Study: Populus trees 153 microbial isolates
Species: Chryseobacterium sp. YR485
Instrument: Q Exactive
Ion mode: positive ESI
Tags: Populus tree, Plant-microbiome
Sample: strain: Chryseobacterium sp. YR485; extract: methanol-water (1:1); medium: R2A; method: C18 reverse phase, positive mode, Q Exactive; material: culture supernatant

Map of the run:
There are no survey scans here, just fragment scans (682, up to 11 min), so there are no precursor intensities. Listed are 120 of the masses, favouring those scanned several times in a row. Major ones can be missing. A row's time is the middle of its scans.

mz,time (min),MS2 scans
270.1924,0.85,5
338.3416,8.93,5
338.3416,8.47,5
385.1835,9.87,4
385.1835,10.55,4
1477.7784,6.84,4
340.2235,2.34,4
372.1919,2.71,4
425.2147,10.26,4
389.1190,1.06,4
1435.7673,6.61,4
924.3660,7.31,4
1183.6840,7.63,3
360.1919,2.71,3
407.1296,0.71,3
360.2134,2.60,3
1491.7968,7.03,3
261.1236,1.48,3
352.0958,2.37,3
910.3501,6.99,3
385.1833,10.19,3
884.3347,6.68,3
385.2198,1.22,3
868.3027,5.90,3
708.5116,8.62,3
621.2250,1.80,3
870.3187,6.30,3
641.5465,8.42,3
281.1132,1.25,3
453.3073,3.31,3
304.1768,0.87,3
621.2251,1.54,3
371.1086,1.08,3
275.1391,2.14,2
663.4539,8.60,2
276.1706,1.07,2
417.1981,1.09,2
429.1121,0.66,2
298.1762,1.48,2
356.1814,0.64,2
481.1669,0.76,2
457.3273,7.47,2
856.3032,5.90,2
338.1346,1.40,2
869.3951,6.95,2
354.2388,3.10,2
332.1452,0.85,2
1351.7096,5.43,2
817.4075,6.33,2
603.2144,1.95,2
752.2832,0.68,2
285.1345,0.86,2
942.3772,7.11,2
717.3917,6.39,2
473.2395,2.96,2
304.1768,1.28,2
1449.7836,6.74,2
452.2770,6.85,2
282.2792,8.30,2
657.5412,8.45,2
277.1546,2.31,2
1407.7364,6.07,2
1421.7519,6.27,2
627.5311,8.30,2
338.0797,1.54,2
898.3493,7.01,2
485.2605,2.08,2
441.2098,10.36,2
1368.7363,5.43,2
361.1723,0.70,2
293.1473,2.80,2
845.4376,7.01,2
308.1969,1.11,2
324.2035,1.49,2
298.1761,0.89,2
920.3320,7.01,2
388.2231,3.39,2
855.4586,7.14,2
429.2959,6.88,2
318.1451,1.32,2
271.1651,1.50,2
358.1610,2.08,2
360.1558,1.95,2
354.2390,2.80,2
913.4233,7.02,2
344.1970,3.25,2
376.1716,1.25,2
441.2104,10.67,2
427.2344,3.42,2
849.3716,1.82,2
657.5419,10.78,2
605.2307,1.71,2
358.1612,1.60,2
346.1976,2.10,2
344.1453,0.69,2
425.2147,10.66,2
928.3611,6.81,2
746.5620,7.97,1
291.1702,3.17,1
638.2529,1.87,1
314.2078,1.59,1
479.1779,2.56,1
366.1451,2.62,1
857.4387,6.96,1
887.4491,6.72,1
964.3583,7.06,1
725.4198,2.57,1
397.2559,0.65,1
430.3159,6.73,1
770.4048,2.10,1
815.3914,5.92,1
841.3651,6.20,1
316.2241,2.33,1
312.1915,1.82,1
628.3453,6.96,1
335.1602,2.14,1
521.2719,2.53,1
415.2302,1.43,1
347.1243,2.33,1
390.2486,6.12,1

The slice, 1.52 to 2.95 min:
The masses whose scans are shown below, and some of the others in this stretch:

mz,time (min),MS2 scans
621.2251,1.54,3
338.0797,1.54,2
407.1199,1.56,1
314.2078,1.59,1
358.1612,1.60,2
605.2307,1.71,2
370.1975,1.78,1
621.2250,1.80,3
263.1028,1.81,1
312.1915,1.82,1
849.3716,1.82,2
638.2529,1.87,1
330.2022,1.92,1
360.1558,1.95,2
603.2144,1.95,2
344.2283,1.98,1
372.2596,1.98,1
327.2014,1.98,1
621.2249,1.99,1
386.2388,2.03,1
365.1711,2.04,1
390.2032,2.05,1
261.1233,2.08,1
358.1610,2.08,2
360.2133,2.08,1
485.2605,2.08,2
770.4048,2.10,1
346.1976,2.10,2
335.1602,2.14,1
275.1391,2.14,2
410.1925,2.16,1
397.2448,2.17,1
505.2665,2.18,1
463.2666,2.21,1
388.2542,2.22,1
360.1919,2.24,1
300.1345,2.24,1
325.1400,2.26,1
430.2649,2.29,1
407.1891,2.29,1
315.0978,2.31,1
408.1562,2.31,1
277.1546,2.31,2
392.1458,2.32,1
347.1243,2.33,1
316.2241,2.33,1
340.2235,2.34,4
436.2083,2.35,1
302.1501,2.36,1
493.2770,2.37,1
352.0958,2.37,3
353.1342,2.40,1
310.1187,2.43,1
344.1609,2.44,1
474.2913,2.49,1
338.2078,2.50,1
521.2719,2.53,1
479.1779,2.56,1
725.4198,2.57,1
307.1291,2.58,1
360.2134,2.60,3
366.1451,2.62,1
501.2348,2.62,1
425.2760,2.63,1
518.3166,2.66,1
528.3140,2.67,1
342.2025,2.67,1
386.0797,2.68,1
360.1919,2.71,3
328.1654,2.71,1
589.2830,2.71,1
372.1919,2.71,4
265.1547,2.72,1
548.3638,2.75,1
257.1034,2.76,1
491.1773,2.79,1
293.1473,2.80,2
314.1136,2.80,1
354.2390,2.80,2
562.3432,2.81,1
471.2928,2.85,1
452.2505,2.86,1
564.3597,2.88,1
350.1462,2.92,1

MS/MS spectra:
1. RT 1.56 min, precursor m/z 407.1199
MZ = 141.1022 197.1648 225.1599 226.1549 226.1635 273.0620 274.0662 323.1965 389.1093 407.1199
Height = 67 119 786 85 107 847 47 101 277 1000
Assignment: C17H19N4O8+; most likely C17H18N4O8 as [M+H]+. No structure assigned.

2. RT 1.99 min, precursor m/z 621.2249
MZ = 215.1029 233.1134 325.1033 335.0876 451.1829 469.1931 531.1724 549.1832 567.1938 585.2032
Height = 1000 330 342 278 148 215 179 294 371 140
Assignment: Tentative composition C24H37N4O15+.
Peaks: m/z 215.1029 C9H15N2O4+; m/z 233.1134 C9H17N2O5+; m/z 325.1033 C14H17N2O7+; m/z 335.0876 C15H15N2O7+; m/z 567.1938 C24H31N4O12+ loss of 3 H2O; m/z 585.2032 C24H33N4O13+ loss of 2 H2O

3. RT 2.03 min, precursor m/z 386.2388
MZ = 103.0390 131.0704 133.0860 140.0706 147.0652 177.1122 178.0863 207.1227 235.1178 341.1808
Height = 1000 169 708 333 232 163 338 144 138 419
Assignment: Tentative composition C16H36NO9+.
Peaks: m/z 103.0390 C4H7O3+; m/z 131.0704 C6H11O3+; m/z 133.0860 C6H13O3+; m/z 147.0652 C6H11O4+; m/z 177.1122 C8H17O4+; m/z 178.0863 C10H12NO2+; m/z 207.1227 C9H19O5+; m/z 341.1808 C14H29O9+ loss of C2H7N

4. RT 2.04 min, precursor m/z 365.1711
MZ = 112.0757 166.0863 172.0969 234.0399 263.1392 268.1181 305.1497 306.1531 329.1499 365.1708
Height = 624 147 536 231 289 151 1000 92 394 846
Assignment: Tentative composition C18H25N2O6+. A better scan would help confirm this.
Peaks: m/z 112.0757 C6H10NO+; m/z 166.0863 C9H12NO2+; m/z 172.0969 C8H14NO3+; m/z 234.0399 C11H8NO5+; m/z 263.1392 C14H19N2O3+; m/z 268.1181 C13H18NO5+ loss of C5H7NO; m/z 305.1497 C16H21N2O4+ loss of C2H4O2; m/z 329.1499 C18H21N2O4+ loss of 2 H2O; m/z 365.1708 C18H25N2O6+ (precursor)

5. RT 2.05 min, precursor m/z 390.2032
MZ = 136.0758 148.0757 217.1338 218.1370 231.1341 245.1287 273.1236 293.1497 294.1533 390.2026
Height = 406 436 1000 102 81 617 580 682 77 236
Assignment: C20H28N3O5+; most likely C20H27N3O5 as [M+H]+. No structure assigned.
Peaks: m/z 136.0758 C8H10NO+; m/z 148.0757 C9H10NO+; m/z 217.1338 C13H17N2O+; m/z 231.1341 C10H19N2O4+; m/z 245.1287 C14H17N2O2+; m/z 273.1236 C15H17N2O3+; m/z 293.1497 C15H21N2O4+ loss of C5H7NO; m/z 390.2026 C20H28N3O5+ (precursor)

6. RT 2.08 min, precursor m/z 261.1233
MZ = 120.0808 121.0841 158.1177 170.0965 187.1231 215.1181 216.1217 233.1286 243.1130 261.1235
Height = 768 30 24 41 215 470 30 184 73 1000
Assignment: [M+H]+ of C14H16N2O3; probably cyclo(-L-Phe-D-6-Hyp), O=C1C(Cc2ccccc2)N=C(O)C2(O)CCCN12 or a near isomer. Likely class: Carboxylic acids and derivatives.
Peaks: m/z 120.0808 C8H10N+; m/z 170.0965 C12H12N+ loss of C2H5NO3; m/z 187.1231 C12H15N2+ loss of C2H2O3; m/z 215.1181 C13H15N2O+ loss of CH2O2; m/z 233.1286 C13H17N2O2+ loss of CO; m/z 243.1130 C14H15N2O2+ loss of H2O; m/z 261.1235 C14H17N2O3+ (precursor)

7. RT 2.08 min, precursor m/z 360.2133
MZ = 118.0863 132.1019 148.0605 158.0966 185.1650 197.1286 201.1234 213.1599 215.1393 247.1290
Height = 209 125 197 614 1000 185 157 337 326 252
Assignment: [M+H]+ of C16H29N3O6; a weak lead is Ile-Val-Glu, CCC(C)C(N)C(=O)NC(C(=O)NC(CCC(=O)O)C(=O)O)C(C)C or something close to it.
Peaks: m/z 118.0863 C5H12NO2+; m/z 132.1019 C6H14NO2+; m/z 148.0605 C5H10NO4+; m/z 158.0966 C11H12N+; m/z 185.1650 C10H21N2O+; m/z 197.1286 C10H17N2O2+; m/z 201.1234 C9H17N2O3+; m/z 213.1599 C11H21N2O2+; m/z 215.1393 C10H19N2O3+; m/z 247.1290 C10H19N2O5+

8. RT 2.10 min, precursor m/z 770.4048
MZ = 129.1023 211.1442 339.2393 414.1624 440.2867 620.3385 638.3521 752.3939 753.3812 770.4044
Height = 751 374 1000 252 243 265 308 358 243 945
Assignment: Mass differences fit H2O to 752.3939. Low-mass fragments fit 129.1023 C6H13N2O+. No formula scored well. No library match.

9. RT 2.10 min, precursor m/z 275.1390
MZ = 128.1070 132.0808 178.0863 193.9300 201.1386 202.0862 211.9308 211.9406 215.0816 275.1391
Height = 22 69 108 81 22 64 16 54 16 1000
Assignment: C15H19N2O3+; most likely C15H18N2O3 as [M+H]+. No structure assigned.
Peaks: m/z 128.1070 C7H14NO+; m/z 132.0808 C9H10N+; m/z 178.0863 C10H12NO2+ loss of C5H7NO; m/z 201.1386 C13H17N2+ loss of C2H2O3; m/z 202.0862 C12H12NO2+ loss of C3H7NO; m/z 215.0816 C12H11N2O2+ loss of C3H8O; m/z 275.1391 C15H19N2O3+ (precursor)

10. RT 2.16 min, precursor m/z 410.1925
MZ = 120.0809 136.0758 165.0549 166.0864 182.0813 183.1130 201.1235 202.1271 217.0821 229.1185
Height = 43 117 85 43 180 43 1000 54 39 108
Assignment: C19H28N3O7+; most likely C19H27N3O7 as [M+H]+. No structure assigned.
Peaks: m/z 120.0809 C8H10N+; m/z 136.0758 C8H10NO+; m/z 165.0549 C9H9O3+; m/z 166.0864 C9H12NO2+; m/z 182.0813 C9H12NO3+; m/z 183.1130 C9H15N2O2+; m/z 201.1235 C9H17N2O3+; m/z 229.1185 C10H17N2O4+

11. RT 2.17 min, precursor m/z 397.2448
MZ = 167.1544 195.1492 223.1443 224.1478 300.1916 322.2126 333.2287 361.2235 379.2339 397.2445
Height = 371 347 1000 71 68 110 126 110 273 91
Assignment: C19H33N4O5+; most likely C19H32N4O5 as [M+H]+. No structure assigned. Likely class: Carboxylic acids and derivatives.
Peaks: m/z 167.1544 C10H19N2+; m/z 195.1492 C11H19N2O+; m/z 223.1443 C12H19N2O2+; m/z 300.1916 C14H26N3O4+ loss of C5H7NO; m/z 322.2126 C17H28N3O3+ loss of C2H5NO2; m/z 333.2287 C18H29N4O2+ loss of CH2O2 + H2O; m/z 361.2235 C19H29N4O3+ loss of 2 H2O; m/z 379.2339 C19H31N4O4+ loss of H2O; m/z 397.2445 C19H33N4O5+ (precursor)

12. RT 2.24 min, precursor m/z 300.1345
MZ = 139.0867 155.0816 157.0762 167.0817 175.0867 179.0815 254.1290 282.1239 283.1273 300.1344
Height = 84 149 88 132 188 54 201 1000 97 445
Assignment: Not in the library, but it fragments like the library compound (CC(C)CC1NC(=O)C2CC3(O)c4ccccc4NC3N2C1=O) offset by -16.0313 = -CH4. Formula C16H17N3O3, [M+H]+. Treat the relationship as a lead only.
Peaks: m/z 139.0867 C7H11N2O+; m/z 155.0816 C7H11N2O2+; m/z 157.0762 C10H9N2+; m/z 167.0817 C8H11N2O2+; m/z 175.0867 C10H11N2O+; m/z 179.0815 C9H11N2O2+; m/z 254.1290 C15H16N3O+ loss of CH2O2; m/z 282.1239 C16H16N3O2+ loss of H2O; m/z 300.1344 C16H18N3O3+ (precursor)

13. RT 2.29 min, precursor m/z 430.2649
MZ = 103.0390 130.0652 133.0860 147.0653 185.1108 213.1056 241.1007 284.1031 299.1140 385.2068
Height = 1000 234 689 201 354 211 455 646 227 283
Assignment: Ion formula C18H40NO10+; adduct and structure open.
Peaks: m/z 103.0390 C4H7O3+; m/z 133.0860 C6H13O3+; m/z 147.0653 C6H11O4+; m/z 385.2068 C16H33O10+ loss of C2H7N

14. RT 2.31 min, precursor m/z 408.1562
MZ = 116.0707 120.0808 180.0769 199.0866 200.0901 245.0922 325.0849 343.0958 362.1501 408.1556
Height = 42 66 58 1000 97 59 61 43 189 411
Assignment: Mass differences fit CH2O2 to 362.1501. Low-mass fragments fit 120.0808 C8H10N+. Tentative formulas, best first: C17H27N3NaO5S+ 0.10. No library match.

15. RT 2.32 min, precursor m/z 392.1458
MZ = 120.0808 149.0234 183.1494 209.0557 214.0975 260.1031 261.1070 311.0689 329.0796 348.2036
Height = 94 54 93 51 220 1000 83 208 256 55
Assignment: C18H22N3O7+; most likely C18H21N3O7 as [M+H]+. No structure assigned.
Ranked candidates for C18H21N3O7 [M+H]+: O=C(NC(Cc1ccccc1)C(=O)O)c1cn(C2OC(CO)C(O)C2O)cn1 (in silico), p=0.12; other, p=0.88
Peaks: m/z 120.0808 C8H10N+; m/z 149.0234 C8H5O3+; m/z 209.0557 C9H9N2O4+; m/z 214.0975 C12H12N3O+; m/z 260.1031 C13H14N3O3+

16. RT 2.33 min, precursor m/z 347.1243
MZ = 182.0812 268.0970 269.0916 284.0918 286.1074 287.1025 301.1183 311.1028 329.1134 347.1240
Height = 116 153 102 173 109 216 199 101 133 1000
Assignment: C17H19N2O6+; most likely C17H18N2O6 as [M+H]+. No structure assigned.
Peaks: m/z 182.0812 C9H12NO3+; m/z 268.0970 C16H14NO3+ loss of CH5NO3; m/z 269.0916 C15H13N2O3+ loss of C2H6O3; m/z 284.0918 C16H14NO4+ loss of CH5NO2; m/z 286.1074 C16H16NO4+ loss of CH3NO2; m/z 287.1025 C15H15N2O4+ loss of C2H4O2; m/z 301.1183 C16H17N2O4+ loss of CH2O2; m/z 311.1028 C17H15N2O4+ loss of 2 H2O; m/z 329.1134 C17H17N2O5+ loss of H2O; m/z 347.1240 C17H19N2O6+ (precursor)

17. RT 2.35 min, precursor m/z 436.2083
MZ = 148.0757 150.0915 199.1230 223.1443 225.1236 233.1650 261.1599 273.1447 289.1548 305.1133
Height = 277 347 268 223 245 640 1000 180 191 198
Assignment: C21H30N3O7+; most likely C21H29N3O7 as [M+H]+. No structure assigned.
Peaks: m/z 148.0757 C9H10NO+; m/z 150.0915 C9H12NO+; m/z 199.1230 C13H15N2+; m/z 223.1443 C12H19N2O2+; m/z 225.1236 C11H17N2O3+; m/z 233.1650 C14H21N2O+; m/z 261.1599 C15H21N2O2+; m/z 273.1447 C12H21N2O5+; m/z 289.1548 C16H21N2O3+; m/z 305.1133 C15H17N2O5+

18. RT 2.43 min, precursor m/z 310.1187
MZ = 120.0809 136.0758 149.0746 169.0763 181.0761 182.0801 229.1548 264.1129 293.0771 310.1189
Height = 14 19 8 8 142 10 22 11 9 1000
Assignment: Tentative composition C17H16N3O3+.
Peaks: m/z 120.0809 C8H10N+; m/z 136.0758 C8H10NO+; m/z 169.0763 C11H9N2+; m/z 181.0761 C12H9N2+; m/z 264.1129 C16H14N3O+ loss of CH2O2; m/z 310.1189 C17H16N3O3+ (precursor)

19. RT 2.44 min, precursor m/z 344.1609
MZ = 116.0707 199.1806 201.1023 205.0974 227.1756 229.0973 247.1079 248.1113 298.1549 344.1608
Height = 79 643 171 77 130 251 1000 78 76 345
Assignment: C18H22N3O4+; most likely C18H21N3O4 as [M+H]+. No structure assigned.
Peaks: m/z 116.0707 C5H10NO2+; m/z 201.1023 C12H13N2O+; m/z 205.0974 C11H13N2O2+; m/z 229.0973 C13H13N2O2+; m/z 247.1079 C13H15N2O3+ loss of C5H7NO; m/z 298.1549 C17H20N3O2+ loss of CH2O2; m/z 344.1608 C18H22N3O4+ (precursor)

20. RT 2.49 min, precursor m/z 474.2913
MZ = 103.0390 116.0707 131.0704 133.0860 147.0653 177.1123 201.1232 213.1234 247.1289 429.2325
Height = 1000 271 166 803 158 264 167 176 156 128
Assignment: Ion formula C20H44NO11+; adduct and structure open.
Peaks: m/z 103.0390 C4H7O3+; m/z 131.0704 C6H11O3+; m/z 133.0860 C6H13O3+; m/z 147.0653 C6H11O4+; m/z 177.1123 C8H17O4+; m/z 429.2325 C18H37O11+ loss of C2H7N

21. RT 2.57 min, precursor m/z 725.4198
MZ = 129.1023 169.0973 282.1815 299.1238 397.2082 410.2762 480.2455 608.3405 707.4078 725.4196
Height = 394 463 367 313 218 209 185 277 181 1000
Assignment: Mass differences fit H2O to 707.4078. Low-mass fragments fit 169.0973 C8H13N2O2+, 129.1023 C6H13N2O+. No formula scored well. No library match.

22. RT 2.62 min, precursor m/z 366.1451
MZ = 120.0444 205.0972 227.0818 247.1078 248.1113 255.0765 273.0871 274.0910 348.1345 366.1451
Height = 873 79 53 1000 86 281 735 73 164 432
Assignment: C20H20N3O4+; most likely C20H19N3O4 as [M+H]+. No structure assigned.
Peaks: m/z 120.0444 C7H6NO+; m/z 205.0972 C11H13N2O2+; m/z 227.0818 C13H11N2O2+; m/z 247.1078 C13H15N2O3+; m/z 255.0765 C14H11N2O3+; m/z 273.0871 C14H13N2O4+ loss of C6H7N; m/z 348.1345 C20H18N3O3+ loss of H2O; m/z 366.1451 C20H20N3O4+ (precursor)

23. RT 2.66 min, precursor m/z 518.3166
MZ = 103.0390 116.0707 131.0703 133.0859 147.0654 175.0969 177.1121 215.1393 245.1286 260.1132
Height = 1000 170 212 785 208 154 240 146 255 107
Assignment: C22H48NO12+; most likely C22H44O12 as [M+NH4]+. No structure assigned.
Ranked candidates for C22H44O12 [M+NH4]+: CCOC(=O)COCCOCCOCCOCCOCCOCCOCCOCCOCCO (in silico), p=0.12; other, p=0.88
Peaks: m/z 103.0390 C4H7O3+; m/z 131.0703 C6H11O3+; m/z 133.0859 C6H13O3+; m/z 147.0654 C6H11O4+; m/z 175.0969 C8H15O4+; m/z 177.1121 C8H17O4+; m/z 260.1132 C11H18NO6+

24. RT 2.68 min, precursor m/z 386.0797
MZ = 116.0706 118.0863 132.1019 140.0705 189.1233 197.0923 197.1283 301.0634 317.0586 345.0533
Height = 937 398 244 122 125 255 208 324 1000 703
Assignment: Low-mass fragments fit 140.0705 C7H10NO2+, 132.1019 C6H14NO2+, 118.0863 C5H12NO2+, 116.0706 C5H10NO2+. No formula scored well. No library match.

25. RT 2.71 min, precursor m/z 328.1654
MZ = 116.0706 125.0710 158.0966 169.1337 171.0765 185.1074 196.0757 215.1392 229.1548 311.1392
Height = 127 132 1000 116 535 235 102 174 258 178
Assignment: C18H22N3O3+; most likely C18H21N3O3 as [M+H]+. No structure assigned. Likely class: Harmala alkaloids.
Ranked candidates for C18H21N3O3 [M+H]+: CC1NC(C(=O)N2CCCC2C(=O)O)Cc2c1[nH]c1ccccc21 (in silico), p=0.17; other, p=0.83
Peaks: m/z 116.0706 C5H10NO2+; m/z 125.0710 C6H9N2O+; m/z 158.0966 C11H12N+; m/z 169.1337 C9H17N2O+; m/z 171.0765 C7H11N2O3+; m/z 185.1074 C12H13N2+; m/z 196.0757 C13H10NO+; m/z 311.1392 C18H19N2O3+ loss of NH3

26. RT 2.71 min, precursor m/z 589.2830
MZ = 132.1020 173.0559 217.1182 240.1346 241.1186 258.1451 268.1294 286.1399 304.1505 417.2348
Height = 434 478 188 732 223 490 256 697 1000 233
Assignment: C24H41N6O11+; most likely C24H40N6O11 as [M+H]+. No structure assigned. Likely class: Polypeptides.
Peaks: m/z 132.1020 C6H14NO2+; m/z 173.0559 C6H9N2O4+; m/z 217.1182 C9H17N2O4+; m/z 240.1346 C11H18N3O3+; m/z 241.1186 C11H17N2O4+; m/z 258.1451 C11H20N3O4+; m/z 268.1294 C12H18N3O4+; m/z 286.1399 C12H20N3O5+; m/z 304.1505 C12H22N3O6+

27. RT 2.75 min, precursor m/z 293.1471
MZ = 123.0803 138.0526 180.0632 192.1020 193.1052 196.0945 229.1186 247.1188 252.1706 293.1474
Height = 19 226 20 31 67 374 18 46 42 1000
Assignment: C13H22N2NaO4+; most likely C13H22N2O4 as [M+Na]+. No structure assigned. Likely class: Carboxylic acids and derivatives.
Ranked candidates for C13H22N2O4 [M+Na]+: CCC(C)C(NC(C)=O)C(=O)N1CCCC1C(=O)O (in silico), p=0.06; CC(=O)NC(CC(C)C)C(=O)N1CCCC1C(=O)O, p=0.04; other, p=0.90
Peaks: m/z 123.0803 C8H11O+; m/z 138.0526 C5H9NNaO2+; m/z 180.0632 C7H11NNaO3+; m/z 192.1020 C11H14NO2+; m/z 196.0945 C8H15NNaO3+ loss of C5H7NO; m/z 229.1186 C10H17N2O4+ loss of C3H5Na; m/z 247.1188 C12H18NNaO3+•; m/z 293.1474 C13H22N2NaO4+ (precursor)

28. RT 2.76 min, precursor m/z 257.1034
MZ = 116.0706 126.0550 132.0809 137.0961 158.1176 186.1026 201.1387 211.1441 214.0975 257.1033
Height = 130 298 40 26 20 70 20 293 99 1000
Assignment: Tentative composition C13H13N4O2+.
Ranked candidates for C13H12N4O2 [M+H]+: Lumiflavin, Cc1cc2nc3c(O)nc(=O)nc-3n(C)c2cc1C, p=0.29; other, p=0.71
Peaks: m/z 126.0550 C6H8NO2+; m/z 132.0809 C9H10N+; m/z 186.1026 C11H12N3+ loss of C2HNO2; m/z 214.0975 C12H12N3O+ loss of HNCO; m/z 257.1033 C13H13N4O2+ (precursor)

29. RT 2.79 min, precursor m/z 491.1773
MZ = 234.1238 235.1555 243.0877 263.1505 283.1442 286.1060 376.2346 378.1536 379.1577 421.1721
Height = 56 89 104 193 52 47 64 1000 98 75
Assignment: Tentative formulas, best first: C22H27N4O9+ 0.20. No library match.

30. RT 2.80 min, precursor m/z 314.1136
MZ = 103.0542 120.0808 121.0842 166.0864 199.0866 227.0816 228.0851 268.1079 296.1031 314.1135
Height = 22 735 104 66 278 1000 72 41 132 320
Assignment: C16H16N3O4+; most likely C16H15N3O4 as [M+H]+. No structure assigned.
Ranked candidates for C16H15N3O4 [M+H]+: Cc1nc(C(=O)NC(CO)C(=O)O)cc2c1[nH]c1ccccc12 (in silico), p=0.12; other, p=0.88
Peaks: m/z 120.0808 C8H10N+; m/z 166.0864 C9H12NO2+; m/z 199.0866 C12H11N2O+; m/z 227.0816 C13H11N2O2+ loss of C3H5NO2; m/z 268.1079 C15H14N3O2+ loss of CH2O2; m/z 296.1031 C16H14N3O3+ loss of H2O; m/z 314.1135 C16H16N3O4+ (precursor)

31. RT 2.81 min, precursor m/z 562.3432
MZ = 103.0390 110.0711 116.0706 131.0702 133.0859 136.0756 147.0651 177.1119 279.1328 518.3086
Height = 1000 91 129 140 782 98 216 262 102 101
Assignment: C24H52NO13+; most likely C24H48O13 as [M+NH4]+. No structure assigned.
Peaks: m/z 103.0390 C4H7O3+; m/z 131.0702 C6H11O3+; m/z 133.0859 C6H13O3+; m/z 147.0651 C6H11O4+; m/z 177.1119 C8H17O4+

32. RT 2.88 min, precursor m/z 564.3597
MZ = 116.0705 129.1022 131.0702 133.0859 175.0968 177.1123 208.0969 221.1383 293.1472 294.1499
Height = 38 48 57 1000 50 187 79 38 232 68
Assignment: Ion formula C24H54NO13+; adduct and structure open. Likely class: Organooxygen compounds.
Peaks: m/z 131.0702 C6H11O3+; m/z 133.0859 C6H13O3+; m/z 175.0968 C8H15O4+; m/z 177.1123 C8H17O4+; m/z 208.0969 C11H14NO3+

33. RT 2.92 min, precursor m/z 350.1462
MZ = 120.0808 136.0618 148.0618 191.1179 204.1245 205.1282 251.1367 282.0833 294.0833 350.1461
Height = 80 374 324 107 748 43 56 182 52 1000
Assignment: C15H20N5O5+; most likely C15H19N5O5 as [M+H]+. No structure assigned. Likely class: Purine nucleosides.
Ranked candidates for C15H19N5O5 [M+H]+: CC(C)=CCNc1ncnc2c1ncn2C1OC(C(=O)O)C(O)C1O (in silico), p=0.14; other, p=0.86
Peaks: m/z 120.0808 C8H10N+; m/z 136.0618 C5H6N5+; m/z 148.0618 C6H6N5+; m/z 191.1179 C11H15N2O+; m/z 204.1245 C10H14N5+; m/z 282.0833 C10H12N5O5+ loss of C5H8; m/z 294.0833 C11H12N5O5+ loss of C4H8; m/z 350.1461 C15H20N5O5+ (precursor)

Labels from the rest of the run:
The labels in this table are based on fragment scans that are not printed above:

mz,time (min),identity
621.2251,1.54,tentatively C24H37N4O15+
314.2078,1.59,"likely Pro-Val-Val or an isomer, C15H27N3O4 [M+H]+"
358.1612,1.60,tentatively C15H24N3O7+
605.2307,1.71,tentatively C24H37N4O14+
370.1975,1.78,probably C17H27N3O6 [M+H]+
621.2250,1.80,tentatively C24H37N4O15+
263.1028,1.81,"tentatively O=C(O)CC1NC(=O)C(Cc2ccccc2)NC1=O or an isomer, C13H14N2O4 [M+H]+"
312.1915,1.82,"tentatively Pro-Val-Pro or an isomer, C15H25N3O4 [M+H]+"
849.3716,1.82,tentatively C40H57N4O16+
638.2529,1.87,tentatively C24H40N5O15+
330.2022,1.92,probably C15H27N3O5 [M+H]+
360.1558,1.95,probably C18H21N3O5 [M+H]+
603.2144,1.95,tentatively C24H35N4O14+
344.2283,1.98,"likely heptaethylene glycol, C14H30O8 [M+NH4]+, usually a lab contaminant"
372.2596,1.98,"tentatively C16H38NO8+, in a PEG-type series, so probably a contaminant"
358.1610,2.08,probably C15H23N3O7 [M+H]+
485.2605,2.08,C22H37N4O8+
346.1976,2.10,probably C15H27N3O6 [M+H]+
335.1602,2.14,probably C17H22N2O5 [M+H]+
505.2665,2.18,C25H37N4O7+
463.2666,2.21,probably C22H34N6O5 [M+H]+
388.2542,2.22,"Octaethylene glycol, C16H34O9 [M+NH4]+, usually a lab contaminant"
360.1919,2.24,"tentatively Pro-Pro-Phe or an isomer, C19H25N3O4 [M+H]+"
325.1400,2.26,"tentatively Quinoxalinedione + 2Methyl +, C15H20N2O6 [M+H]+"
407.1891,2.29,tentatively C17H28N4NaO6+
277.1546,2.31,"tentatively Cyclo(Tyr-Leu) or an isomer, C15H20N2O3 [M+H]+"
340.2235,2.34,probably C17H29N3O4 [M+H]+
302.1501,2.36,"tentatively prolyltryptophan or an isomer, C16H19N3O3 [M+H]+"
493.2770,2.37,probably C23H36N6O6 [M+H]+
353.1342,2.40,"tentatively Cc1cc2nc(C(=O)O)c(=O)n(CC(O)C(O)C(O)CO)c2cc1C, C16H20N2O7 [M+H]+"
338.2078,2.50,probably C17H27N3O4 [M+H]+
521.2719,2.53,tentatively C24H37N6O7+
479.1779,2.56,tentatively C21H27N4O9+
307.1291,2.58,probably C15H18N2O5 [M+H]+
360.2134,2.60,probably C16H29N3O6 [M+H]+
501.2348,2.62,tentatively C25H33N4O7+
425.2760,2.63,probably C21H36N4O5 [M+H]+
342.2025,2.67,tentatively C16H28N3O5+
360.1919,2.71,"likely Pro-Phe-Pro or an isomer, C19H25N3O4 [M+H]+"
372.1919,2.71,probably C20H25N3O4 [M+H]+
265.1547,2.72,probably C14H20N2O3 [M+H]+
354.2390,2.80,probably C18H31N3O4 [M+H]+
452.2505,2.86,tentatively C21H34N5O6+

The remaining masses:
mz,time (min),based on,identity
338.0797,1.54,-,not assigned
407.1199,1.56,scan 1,probably C17H18N4O8 [M+H]+
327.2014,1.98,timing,"probably [M+H]+ of the molecule that gives 344.2283 (likely heptaethylene glycol), usually a lab contaminant"
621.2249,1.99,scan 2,tentatively C24H37N4O15+
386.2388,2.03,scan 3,"tentatively C16H36NO9+, in a PEG-type series, so probably a contaminant"
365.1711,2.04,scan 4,tentatively C18H25N2O6+
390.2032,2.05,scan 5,probably C20H27N3O5 [M+H]+
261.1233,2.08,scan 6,"likely cyclo(-L-Phe-D-6-Hyp) or an isomer, C14H16N2O3 [M+H]+"
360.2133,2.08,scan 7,"tentatively Ile-Val-Glu or an isomer, C16H29N3O6 [M+H]+"
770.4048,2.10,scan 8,not assigned
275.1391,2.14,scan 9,probably C15H18N2O3 [M+H]+
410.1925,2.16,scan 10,probably C19H27N3O7 [M+H]+
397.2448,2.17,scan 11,probably C19H32N4O5 [M+H]+
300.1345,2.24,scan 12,probably C16H17N3O3 [M+H]+
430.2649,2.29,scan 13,"C18H40NO10+, in a PEG-type series, so probably a contaminant"
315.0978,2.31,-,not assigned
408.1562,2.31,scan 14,not assigned
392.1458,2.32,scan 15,probably C18H21N3O7 [M+H]+
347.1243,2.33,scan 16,probably C17H18N2O6 [M+H]+
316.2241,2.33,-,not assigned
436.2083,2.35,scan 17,probably C21H29N3O7 [M+H]+
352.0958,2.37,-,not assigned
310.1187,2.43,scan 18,tentatively C17H16N3O3+
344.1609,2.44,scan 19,probably C18H21N3O4 [M+H]+
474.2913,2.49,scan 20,"C20H44NO11+, in a PEG-type series, so probably a contaminant"
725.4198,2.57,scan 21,not assigned
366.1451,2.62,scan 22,probably C20H19N3O4 [M+H]+
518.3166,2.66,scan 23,"probably C22H44O12 [M+NH4]+, in a PEG-type series, so probably a contaminant"
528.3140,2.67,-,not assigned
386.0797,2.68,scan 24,not assigned
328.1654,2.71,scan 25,probably C18H21N3O3 [M+H]+
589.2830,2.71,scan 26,probably C24H40N6O11 [M+H]+
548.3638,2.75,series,"likely a PEG-type polymer or detergent, one of a series with steps of C2H4O"
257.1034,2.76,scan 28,tentatively C13H13N4O2+
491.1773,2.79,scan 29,not assigned
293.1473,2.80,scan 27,probably C13H22N2O4 [M+Na]+
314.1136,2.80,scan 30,probably C16H15N3O4 [M+H]+
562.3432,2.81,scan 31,"probably C24H48O13 [M+NH4]+, in a PEG-type series, so probably a contaminant"
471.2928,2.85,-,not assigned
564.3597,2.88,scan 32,C24H54NO13+
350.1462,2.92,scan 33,probably C15H19N5O5 [M+H]+

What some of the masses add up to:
- At 1.98 min, 2 masses probably come from one molecule, likely heptaethylene glycol (C14H30O8), usually a lab contaminant: 344.2283 [M+NH4]+ and 327.2014 [M+H]+.